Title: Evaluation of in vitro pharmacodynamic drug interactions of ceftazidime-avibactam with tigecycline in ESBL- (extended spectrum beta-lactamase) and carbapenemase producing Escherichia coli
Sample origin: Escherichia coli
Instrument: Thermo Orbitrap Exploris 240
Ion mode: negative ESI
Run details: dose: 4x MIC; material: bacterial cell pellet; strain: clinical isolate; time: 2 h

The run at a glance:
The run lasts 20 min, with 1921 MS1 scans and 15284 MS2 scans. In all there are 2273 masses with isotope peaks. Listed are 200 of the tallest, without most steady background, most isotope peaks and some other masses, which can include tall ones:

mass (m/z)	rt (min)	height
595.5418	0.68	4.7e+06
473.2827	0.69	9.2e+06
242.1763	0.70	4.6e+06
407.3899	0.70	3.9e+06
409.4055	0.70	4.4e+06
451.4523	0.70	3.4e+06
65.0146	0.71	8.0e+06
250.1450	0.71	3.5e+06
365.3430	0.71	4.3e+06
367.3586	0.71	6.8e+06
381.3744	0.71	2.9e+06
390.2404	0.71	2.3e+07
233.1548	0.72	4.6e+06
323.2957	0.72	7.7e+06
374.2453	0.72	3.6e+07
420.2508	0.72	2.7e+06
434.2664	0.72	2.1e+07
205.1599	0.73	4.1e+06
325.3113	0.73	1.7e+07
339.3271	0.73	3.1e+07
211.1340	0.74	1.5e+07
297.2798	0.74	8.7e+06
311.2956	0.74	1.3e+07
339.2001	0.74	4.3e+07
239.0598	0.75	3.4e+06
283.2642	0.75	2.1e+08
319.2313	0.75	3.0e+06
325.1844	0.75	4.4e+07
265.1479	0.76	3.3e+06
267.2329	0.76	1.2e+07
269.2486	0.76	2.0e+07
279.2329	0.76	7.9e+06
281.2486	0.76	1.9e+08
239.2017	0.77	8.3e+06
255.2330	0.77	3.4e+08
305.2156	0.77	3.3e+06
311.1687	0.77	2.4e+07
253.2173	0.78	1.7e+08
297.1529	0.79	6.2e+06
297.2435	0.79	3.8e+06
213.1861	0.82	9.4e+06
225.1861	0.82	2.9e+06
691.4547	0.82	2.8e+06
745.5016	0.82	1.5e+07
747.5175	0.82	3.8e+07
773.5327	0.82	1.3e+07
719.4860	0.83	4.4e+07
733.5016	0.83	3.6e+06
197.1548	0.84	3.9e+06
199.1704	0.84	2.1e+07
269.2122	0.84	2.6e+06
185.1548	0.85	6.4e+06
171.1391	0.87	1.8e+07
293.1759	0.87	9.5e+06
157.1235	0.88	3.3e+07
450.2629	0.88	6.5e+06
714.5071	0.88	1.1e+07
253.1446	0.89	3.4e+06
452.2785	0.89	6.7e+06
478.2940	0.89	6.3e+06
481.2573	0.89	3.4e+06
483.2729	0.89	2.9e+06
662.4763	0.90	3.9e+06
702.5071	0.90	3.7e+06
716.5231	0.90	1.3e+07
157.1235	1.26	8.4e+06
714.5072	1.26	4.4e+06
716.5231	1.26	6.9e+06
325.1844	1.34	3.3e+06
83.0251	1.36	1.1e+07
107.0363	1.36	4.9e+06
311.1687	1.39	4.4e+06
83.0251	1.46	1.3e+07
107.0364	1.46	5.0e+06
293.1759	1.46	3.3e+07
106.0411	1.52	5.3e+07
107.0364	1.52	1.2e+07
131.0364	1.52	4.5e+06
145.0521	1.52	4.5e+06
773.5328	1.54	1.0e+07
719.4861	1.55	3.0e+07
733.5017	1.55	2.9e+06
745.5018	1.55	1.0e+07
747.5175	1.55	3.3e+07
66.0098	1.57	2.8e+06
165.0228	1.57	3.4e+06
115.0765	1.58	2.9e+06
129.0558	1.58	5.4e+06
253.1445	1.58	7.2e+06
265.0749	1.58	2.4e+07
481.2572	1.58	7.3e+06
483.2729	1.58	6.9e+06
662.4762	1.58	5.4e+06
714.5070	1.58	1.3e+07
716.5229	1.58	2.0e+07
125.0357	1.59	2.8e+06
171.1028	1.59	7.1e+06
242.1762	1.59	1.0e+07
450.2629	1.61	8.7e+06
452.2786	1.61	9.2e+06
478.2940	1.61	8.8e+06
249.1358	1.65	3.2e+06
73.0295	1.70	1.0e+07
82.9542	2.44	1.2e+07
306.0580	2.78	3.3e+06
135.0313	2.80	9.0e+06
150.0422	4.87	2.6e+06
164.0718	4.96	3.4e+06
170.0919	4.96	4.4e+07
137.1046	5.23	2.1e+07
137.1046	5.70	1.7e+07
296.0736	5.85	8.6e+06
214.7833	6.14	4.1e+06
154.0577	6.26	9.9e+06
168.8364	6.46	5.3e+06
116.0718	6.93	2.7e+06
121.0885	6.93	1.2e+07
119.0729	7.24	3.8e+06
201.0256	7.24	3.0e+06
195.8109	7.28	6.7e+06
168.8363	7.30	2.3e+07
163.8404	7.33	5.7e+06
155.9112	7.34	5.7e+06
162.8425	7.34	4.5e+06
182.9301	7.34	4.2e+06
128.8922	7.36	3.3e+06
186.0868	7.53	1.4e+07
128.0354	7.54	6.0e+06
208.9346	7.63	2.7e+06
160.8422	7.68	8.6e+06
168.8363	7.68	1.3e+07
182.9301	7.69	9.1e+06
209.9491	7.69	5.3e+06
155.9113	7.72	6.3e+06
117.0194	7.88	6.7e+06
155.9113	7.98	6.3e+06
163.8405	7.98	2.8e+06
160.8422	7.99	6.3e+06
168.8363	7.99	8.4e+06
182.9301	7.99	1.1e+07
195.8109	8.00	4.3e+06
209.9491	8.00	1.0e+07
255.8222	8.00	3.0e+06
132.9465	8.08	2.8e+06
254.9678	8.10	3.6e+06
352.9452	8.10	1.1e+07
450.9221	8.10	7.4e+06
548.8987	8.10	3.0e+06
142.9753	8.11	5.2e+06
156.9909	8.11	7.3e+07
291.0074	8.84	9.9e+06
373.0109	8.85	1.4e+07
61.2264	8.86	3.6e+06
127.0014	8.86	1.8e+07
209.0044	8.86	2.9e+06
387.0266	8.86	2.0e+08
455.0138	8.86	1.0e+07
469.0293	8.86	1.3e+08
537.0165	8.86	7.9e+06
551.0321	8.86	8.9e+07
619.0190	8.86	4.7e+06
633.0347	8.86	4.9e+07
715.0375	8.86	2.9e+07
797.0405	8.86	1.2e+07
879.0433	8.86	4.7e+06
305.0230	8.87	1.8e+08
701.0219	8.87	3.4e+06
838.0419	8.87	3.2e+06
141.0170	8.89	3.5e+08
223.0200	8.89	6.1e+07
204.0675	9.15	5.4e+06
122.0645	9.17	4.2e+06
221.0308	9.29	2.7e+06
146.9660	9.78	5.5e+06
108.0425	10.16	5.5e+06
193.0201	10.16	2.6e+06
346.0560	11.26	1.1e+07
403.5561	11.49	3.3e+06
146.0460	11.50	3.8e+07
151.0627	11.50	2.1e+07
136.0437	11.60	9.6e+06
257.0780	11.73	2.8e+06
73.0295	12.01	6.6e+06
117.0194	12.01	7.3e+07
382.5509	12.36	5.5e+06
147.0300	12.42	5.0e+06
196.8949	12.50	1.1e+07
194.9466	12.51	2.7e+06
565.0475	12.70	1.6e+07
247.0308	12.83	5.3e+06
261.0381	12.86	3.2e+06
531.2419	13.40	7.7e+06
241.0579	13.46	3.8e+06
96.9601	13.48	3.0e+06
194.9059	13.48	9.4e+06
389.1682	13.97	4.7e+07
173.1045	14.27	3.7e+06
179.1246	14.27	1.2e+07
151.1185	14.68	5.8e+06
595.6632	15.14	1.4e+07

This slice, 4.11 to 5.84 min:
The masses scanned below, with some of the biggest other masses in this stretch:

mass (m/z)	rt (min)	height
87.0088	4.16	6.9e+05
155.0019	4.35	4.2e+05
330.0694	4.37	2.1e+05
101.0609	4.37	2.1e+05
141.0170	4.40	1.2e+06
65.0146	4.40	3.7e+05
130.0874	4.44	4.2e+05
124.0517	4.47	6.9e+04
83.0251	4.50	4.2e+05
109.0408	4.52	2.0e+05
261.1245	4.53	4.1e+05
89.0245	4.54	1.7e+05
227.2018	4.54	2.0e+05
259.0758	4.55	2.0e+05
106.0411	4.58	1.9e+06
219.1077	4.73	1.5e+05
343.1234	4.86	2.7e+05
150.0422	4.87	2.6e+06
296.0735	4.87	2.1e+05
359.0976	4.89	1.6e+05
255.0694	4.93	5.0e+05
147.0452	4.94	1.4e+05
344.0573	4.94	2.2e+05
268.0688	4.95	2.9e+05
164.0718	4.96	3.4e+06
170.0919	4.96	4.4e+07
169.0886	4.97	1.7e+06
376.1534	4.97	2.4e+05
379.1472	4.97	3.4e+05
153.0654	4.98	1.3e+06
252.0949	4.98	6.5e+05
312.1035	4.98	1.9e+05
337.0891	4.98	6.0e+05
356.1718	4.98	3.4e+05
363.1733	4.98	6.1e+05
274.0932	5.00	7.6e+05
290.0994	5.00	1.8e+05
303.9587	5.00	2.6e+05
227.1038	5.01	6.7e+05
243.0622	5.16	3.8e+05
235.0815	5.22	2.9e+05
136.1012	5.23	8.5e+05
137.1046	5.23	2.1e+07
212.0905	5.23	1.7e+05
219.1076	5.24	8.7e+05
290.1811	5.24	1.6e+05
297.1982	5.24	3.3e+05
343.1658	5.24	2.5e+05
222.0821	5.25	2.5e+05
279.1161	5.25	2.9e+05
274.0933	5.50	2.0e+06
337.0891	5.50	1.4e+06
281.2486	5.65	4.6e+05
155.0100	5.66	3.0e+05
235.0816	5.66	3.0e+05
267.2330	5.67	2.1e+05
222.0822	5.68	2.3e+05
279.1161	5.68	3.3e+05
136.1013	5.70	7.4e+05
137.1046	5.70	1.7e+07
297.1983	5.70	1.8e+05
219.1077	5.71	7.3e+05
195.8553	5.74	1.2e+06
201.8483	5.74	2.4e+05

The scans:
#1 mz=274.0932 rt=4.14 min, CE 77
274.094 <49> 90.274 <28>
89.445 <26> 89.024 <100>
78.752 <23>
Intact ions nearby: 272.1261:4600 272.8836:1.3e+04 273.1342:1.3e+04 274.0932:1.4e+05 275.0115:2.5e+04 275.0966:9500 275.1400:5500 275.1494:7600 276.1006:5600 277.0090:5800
Ion formula C11H16NO7-; adduct and structure open. A better scan would help confirm this.
Peak formulas, by exact mass:
  m/z 274.094 C11H16NO7- (precursor)
  m/z 89.024 C3H5O3-

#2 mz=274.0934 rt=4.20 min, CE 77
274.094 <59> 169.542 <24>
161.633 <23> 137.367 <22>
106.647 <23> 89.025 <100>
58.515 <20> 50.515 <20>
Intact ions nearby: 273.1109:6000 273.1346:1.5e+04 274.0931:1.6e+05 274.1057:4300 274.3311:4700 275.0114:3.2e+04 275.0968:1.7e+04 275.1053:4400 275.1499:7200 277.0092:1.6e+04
Ion formula C11H16NO7-; adduct and structure open. A better scan would help confirm this.

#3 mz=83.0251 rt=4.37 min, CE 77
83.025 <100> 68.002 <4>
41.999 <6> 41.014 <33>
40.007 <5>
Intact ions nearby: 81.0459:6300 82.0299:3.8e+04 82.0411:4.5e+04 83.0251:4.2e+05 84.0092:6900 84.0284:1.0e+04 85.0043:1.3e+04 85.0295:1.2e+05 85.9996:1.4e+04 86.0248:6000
C3H3N2O-; most likely C3H4N2O as [M-H]-. No structure assigned.
Peak formulas, by exact mass:
  m/z 83.025 C3H3N2O- (precursor)
  m/z 68.002 C2N2O-•
  m/z 41.999 CNO- loss of C2H3N
Candidates for C3H4N2O [M-H]-, with the chance of each:
  N-cyanoacetamide, CC(=O)NC#N 43%
  none of these 57%

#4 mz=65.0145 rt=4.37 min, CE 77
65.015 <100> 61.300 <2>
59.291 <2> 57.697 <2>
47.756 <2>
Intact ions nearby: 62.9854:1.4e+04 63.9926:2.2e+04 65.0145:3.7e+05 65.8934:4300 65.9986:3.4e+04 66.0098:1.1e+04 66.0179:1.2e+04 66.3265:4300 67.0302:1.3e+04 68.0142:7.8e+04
Ion formula C3HN2-; adduct and structure open. A better scan would help confirm this.

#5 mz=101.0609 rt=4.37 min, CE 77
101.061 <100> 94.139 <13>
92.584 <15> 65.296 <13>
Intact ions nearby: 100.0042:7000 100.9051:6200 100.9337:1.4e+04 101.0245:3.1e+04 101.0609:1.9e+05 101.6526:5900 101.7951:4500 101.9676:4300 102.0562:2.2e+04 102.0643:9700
Best ion formula, uncertain: C5H9O2-. A better scan would help confirm this.

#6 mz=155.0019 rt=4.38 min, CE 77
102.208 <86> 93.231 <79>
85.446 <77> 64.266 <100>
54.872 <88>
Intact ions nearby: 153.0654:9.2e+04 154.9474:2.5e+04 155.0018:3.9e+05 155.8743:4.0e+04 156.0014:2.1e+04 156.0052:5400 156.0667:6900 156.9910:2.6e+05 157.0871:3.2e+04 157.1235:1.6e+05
Best ion formula, uncertain: C3H7O5S-. A better scan would help confirm this. Much of the strong signal is not assigned to this ion.

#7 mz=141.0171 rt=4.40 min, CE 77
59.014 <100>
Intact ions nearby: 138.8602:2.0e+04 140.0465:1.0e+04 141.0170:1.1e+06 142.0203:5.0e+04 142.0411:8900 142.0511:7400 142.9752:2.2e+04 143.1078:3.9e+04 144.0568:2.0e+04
Best ion formula, uncertain: C4H6NaO4-. Another ion of the same compound would help confirm this.
Peak formulas, by exact mass:
  m/z 59.014 C2H3O2- loss of C2H3NaO2

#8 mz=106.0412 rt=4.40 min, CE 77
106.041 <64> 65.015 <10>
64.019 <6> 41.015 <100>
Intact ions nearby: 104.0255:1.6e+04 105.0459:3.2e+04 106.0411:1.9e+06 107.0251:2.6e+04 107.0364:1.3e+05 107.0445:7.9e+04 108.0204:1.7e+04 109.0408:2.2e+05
Ion formula C5H4N3-; adduct and structure open.
Peak formulas, by exact mass:
  m/z 106.041 C5H4N3- (precursor)
  m/z 65.015 C3HN2- loss of C2H3N
  m/z 64.019 C4H2N- loss of CH2N2

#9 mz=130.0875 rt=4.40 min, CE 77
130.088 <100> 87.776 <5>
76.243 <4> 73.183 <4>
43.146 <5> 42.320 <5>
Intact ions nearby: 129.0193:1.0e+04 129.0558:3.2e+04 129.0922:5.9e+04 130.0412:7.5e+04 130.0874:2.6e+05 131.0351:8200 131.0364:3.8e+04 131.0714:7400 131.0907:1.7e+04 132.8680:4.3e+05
Ion formula C6H12NO2-; adduct and structure open. A better scan would help confirm this.

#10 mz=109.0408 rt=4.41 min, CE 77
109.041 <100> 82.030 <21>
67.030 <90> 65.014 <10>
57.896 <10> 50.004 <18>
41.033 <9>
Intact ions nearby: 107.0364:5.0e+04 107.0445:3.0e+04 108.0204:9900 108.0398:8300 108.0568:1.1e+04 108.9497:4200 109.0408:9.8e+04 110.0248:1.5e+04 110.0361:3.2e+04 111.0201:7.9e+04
C5H5N2O-; most likely C5H6N2O as [M-H]-. No structure assigned.
Peak formulas, by exact mass:
  m/z 109.041 C5H5N2O- (precursor)
  m/z 82.030 C4H4NO- loss of HCN
  m/z 67.030 C3H3N2- loss of C2H2O
  m/z 65.014 C3HN2- loss of C2H4O
  m/z 50.004 C3N- loss of C2H5NO
Candidates for C5H6N2O [M-H]-, with the chance of each:
  N-[(Z)-2-cyanoethenyl]acetamide, CC(=O)NC=CC#N 35%
  N-(1-cyanoethenyl)acetamide, C=C(C#N)NC(C)=O 12%
  1-Acetylimidazole, CC(=O)n1ccnc1 4%
  none of these 49%

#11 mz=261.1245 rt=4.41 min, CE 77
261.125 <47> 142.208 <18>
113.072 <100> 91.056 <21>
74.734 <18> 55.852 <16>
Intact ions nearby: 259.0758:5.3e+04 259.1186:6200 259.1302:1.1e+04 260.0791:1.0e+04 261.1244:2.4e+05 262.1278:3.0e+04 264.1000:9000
Likely Prolylyphenylalanine, O=C(O)C(Cc1ccccc1)NC(=O)C1CCCN1 or a close isomer (C14H18N2O3, [M-H]-). Class: Carboxylic acids and derivatives.
Peak formulas, by exact mass:
  m/z 261.125 C14H17N2O3- (precursor)
  m/z 113.072 C5H9N2O-
  m/z 91.056 C7H7-

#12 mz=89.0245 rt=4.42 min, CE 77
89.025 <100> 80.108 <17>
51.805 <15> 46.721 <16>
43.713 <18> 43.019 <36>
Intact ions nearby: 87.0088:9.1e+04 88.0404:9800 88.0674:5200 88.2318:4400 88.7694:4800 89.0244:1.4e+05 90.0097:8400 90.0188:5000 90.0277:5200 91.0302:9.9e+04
Ion formula C3H5O3-; adduct and structure open. A better scan would help confirm this.

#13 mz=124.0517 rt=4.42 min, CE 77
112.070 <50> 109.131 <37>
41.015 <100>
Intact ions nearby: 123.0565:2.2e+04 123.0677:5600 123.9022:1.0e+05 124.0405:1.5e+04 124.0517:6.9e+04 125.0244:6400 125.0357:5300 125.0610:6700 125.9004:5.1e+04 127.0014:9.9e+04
Ion formula C5H6N3O-; adduct and structure open.
Candidates for C5H7N3O [M-H]-, with the chance of each:
  5-imino-1-methyl-4-methylideneimidazolidin-2-one, C=C1NC(=O)N(C)C1=N 14%
  C=C1C=NC(=NO)N1C 4%
  2-(2-amino-1H-imidazol-5-yl)acetaldehyde, Nc1ncc(CC=O)[nH]1 3%
  none of these 79%

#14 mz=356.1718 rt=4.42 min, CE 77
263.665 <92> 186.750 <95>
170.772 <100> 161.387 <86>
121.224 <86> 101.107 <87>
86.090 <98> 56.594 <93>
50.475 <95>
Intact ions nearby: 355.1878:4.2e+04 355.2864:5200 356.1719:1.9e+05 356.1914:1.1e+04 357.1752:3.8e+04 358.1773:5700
Best ion formula, uncertain: C17H26NO7-. A better scan would help confirm this. Much of the strong signal is not assigned to this ion.

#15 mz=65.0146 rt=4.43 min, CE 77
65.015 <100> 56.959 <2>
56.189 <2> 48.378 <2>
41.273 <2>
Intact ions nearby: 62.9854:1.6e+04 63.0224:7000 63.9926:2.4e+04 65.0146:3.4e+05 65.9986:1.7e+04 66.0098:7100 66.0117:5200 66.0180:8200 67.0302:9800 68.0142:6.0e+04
Best ion formula, uncertain: C3HN2-. A better scan would help confirm this.

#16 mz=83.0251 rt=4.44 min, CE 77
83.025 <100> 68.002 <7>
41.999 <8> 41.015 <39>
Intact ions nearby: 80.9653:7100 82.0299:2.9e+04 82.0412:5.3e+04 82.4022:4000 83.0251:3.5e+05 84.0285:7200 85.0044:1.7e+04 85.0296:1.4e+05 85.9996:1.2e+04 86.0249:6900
C3H3N2O-; most likely C3H4N2O as [M-H]-. No structure assigned.
Peak formulas, by exact mass:
  m/z 83.025 C3H3N2O- (precursor)
  m/z 68.002 C2N2O-•
  m/z 41.999 CNO- loss of C2H3N
Candidates for C3H4N2O [M-H]-, with the chance of each:
  N-cyanoacetamide, CC(=O)NC#N 30%
  none of these 70%

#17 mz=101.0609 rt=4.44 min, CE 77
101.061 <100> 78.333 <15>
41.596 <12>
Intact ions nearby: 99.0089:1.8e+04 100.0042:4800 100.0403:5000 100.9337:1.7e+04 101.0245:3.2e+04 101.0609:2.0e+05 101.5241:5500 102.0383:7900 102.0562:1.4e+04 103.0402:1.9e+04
Best ion formula, uncertain: C5H9O2-. A better scan would help confirm this.

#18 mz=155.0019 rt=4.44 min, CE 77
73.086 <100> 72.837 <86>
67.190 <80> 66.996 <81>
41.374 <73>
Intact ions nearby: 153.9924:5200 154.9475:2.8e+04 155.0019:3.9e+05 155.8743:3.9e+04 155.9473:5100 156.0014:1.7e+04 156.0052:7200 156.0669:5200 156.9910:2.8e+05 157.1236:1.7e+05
Best ion formula, uncertain: C3H7O5S-. A better scan would help confirm this. Much of the strong signal is not assigned to this ion.

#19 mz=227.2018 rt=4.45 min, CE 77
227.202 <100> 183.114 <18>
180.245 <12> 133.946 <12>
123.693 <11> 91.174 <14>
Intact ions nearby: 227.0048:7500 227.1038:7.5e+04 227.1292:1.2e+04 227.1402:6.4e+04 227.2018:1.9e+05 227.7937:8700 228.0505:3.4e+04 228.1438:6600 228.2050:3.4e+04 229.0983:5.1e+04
Best ion formula, uncertain: C14H27O2-. A better scan would help confirm this.

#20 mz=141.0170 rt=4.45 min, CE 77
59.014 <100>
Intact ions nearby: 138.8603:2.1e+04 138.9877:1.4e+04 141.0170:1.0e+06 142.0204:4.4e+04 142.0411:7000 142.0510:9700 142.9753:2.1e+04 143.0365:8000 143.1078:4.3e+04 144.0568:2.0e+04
Best ion formula, uncertain: C4H6NaO4-. Another ion of the same compound would help confirm this.
Peak formulas, by exact mass:
  m/z 59.014 C2H3O2- loss of C2H3NaO2

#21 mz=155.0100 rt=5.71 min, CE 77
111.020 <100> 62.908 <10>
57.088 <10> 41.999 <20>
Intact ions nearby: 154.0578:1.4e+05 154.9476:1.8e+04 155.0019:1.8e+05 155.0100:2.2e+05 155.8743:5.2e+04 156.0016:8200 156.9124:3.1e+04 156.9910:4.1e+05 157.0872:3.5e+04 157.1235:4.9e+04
C5H3N2O4-; most likely C5H4N2O4 as [M-H]-. No structure assigned.
Peak formulas, by exact mass:
  m/z 111.020 C4H3N2O2- loss of CO2
  m/z 41.999 CNO-
Candidates for C5H4N2O4 [M-H]-, with the chance of each:
  Orotic acid, O=C(O)c1cc(O)nc(O)n1 36%
  1H-pyrazole-3,5-dicarboxylic acid, O=C(O)c1cc(C(=O)O)[nH]n1 4%
  none of these 60%

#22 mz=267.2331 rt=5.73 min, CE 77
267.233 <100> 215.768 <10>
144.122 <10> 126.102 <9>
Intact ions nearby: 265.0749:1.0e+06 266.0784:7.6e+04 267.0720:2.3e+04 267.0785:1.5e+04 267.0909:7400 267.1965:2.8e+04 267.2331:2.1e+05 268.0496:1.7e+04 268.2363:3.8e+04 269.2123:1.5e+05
Ion formula C17H31O2-; adduct and structure open.

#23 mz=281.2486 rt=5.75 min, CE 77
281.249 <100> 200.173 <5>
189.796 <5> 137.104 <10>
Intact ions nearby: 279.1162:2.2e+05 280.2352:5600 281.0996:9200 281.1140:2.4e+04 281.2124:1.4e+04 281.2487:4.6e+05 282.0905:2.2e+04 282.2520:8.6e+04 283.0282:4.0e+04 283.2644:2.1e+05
Ion formula C18H33O2-; adduct and structure open.

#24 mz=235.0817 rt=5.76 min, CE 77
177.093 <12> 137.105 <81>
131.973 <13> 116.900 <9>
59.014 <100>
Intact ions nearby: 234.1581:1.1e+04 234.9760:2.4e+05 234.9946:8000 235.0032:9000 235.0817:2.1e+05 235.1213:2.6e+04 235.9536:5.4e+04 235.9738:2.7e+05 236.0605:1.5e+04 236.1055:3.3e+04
Mass differences fit H3PO4 to 137.105. The spectrum may be mixed.

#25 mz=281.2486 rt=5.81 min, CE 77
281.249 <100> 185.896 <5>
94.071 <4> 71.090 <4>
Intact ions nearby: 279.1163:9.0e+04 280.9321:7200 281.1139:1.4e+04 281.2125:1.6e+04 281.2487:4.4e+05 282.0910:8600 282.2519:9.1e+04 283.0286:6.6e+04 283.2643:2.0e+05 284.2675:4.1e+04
Ion formula C18H33O2-; adduct and structure open.

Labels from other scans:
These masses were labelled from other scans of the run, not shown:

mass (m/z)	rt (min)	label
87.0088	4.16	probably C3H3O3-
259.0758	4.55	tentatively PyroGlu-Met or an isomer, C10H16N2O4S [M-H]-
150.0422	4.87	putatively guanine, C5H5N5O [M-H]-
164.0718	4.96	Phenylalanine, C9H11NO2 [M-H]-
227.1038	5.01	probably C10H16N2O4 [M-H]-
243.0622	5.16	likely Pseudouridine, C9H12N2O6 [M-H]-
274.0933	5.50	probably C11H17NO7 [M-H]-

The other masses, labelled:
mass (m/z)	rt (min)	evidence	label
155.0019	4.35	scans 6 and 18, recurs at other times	tentatively C3H7O5S- (the spectrum may be mixed) (perhaps background, or a peak's tail)
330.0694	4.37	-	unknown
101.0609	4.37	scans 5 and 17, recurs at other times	tentatively C5H9O2- (perhaps background, or a peak's tail)
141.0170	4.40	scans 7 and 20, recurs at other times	tentatively C4H6NaO4- (perhaps background, or a peak's tail)
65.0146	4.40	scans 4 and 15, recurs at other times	probably C3HN2- (perhaps background, or a peak's tail)
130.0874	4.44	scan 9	probably C6H12NO2-
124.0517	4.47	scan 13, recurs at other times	C5H6N3O- (perhaps background, or a peak's tail)
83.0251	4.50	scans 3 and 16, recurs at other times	probably C3H4N2O [M-H]- (perhaps background, or a peak's tail)
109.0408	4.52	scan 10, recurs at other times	probably C5H6N2O [M-H]- (perhaps background, or a peak's tail)
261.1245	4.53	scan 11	likely Prolylyphenylalanine or an isomer, C14H18N2O3 [M-H]-
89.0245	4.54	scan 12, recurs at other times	probably C3H5O3- (perhaps background, or a peak's tail)
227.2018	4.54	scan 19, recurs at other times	tentatively C14H27O2- (perhaps background, or a peak's tail)
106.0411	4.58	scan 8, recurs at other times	C5H4N3- (perhaps background, or a peak's tail)
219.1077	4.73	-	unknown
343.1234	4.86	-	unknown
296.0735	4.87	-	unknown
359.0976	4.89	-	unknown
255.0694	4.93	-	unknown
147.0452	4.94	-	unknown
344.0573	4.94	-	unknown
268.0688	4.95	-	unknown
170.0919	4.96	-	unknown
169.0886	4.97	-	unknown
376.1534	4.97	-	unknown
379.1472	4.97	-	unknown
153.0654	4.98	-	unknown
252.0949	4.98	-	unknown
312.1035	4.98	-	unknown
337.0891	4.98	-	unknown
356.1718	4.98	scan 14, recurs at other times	tentatively C17H26NO7- (the spectrum may be mixed) (perhaps background, or a peak's tail)
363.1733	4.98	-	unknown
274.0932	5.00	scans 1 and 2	probably C11H16NO7-
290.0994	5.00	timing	probably [M+NO3]- of the molecule that gives 227.1038 (C10H16N2O4)
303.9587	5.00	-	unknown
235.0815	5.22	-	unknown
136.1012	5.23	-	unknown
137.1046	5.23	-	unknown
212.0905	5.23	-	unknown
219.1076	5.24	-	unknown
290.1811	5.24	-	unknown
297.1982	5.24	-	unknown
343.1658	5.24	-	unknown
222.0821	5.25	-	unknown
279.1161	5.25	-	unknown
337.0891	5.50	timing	probably [M+NO3]- of the molecule that gives 274.0933 (C11H17NO7)
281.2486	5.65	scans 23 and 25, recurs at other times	probably C18H33O2- (perhaps background, or a peak's tail)
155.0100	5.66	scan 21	probably C5H4N2O4 [M-H]-
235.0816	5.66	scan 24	unknown
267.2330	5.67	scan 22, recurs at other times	probably C17H31O2- (perhaps background, or a peak's tail)
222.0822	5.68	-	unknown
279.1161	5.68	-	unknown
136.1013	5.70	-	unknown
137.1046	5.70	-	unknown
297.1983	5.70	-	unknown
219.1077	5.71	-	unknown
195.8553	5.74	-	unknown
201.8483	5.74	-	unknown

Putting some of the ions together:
- At 5.01 min, 2 masses probably come from one molecule, C10H16N2O4: 227.1038 [M-H]- and 290.0994 [M+NO3]-.
- At 5.50 min, 2 masses probably come from one molecule, C11H17NO7: 274.0933 [M-H]- and 337.0891 [M+NO3]-.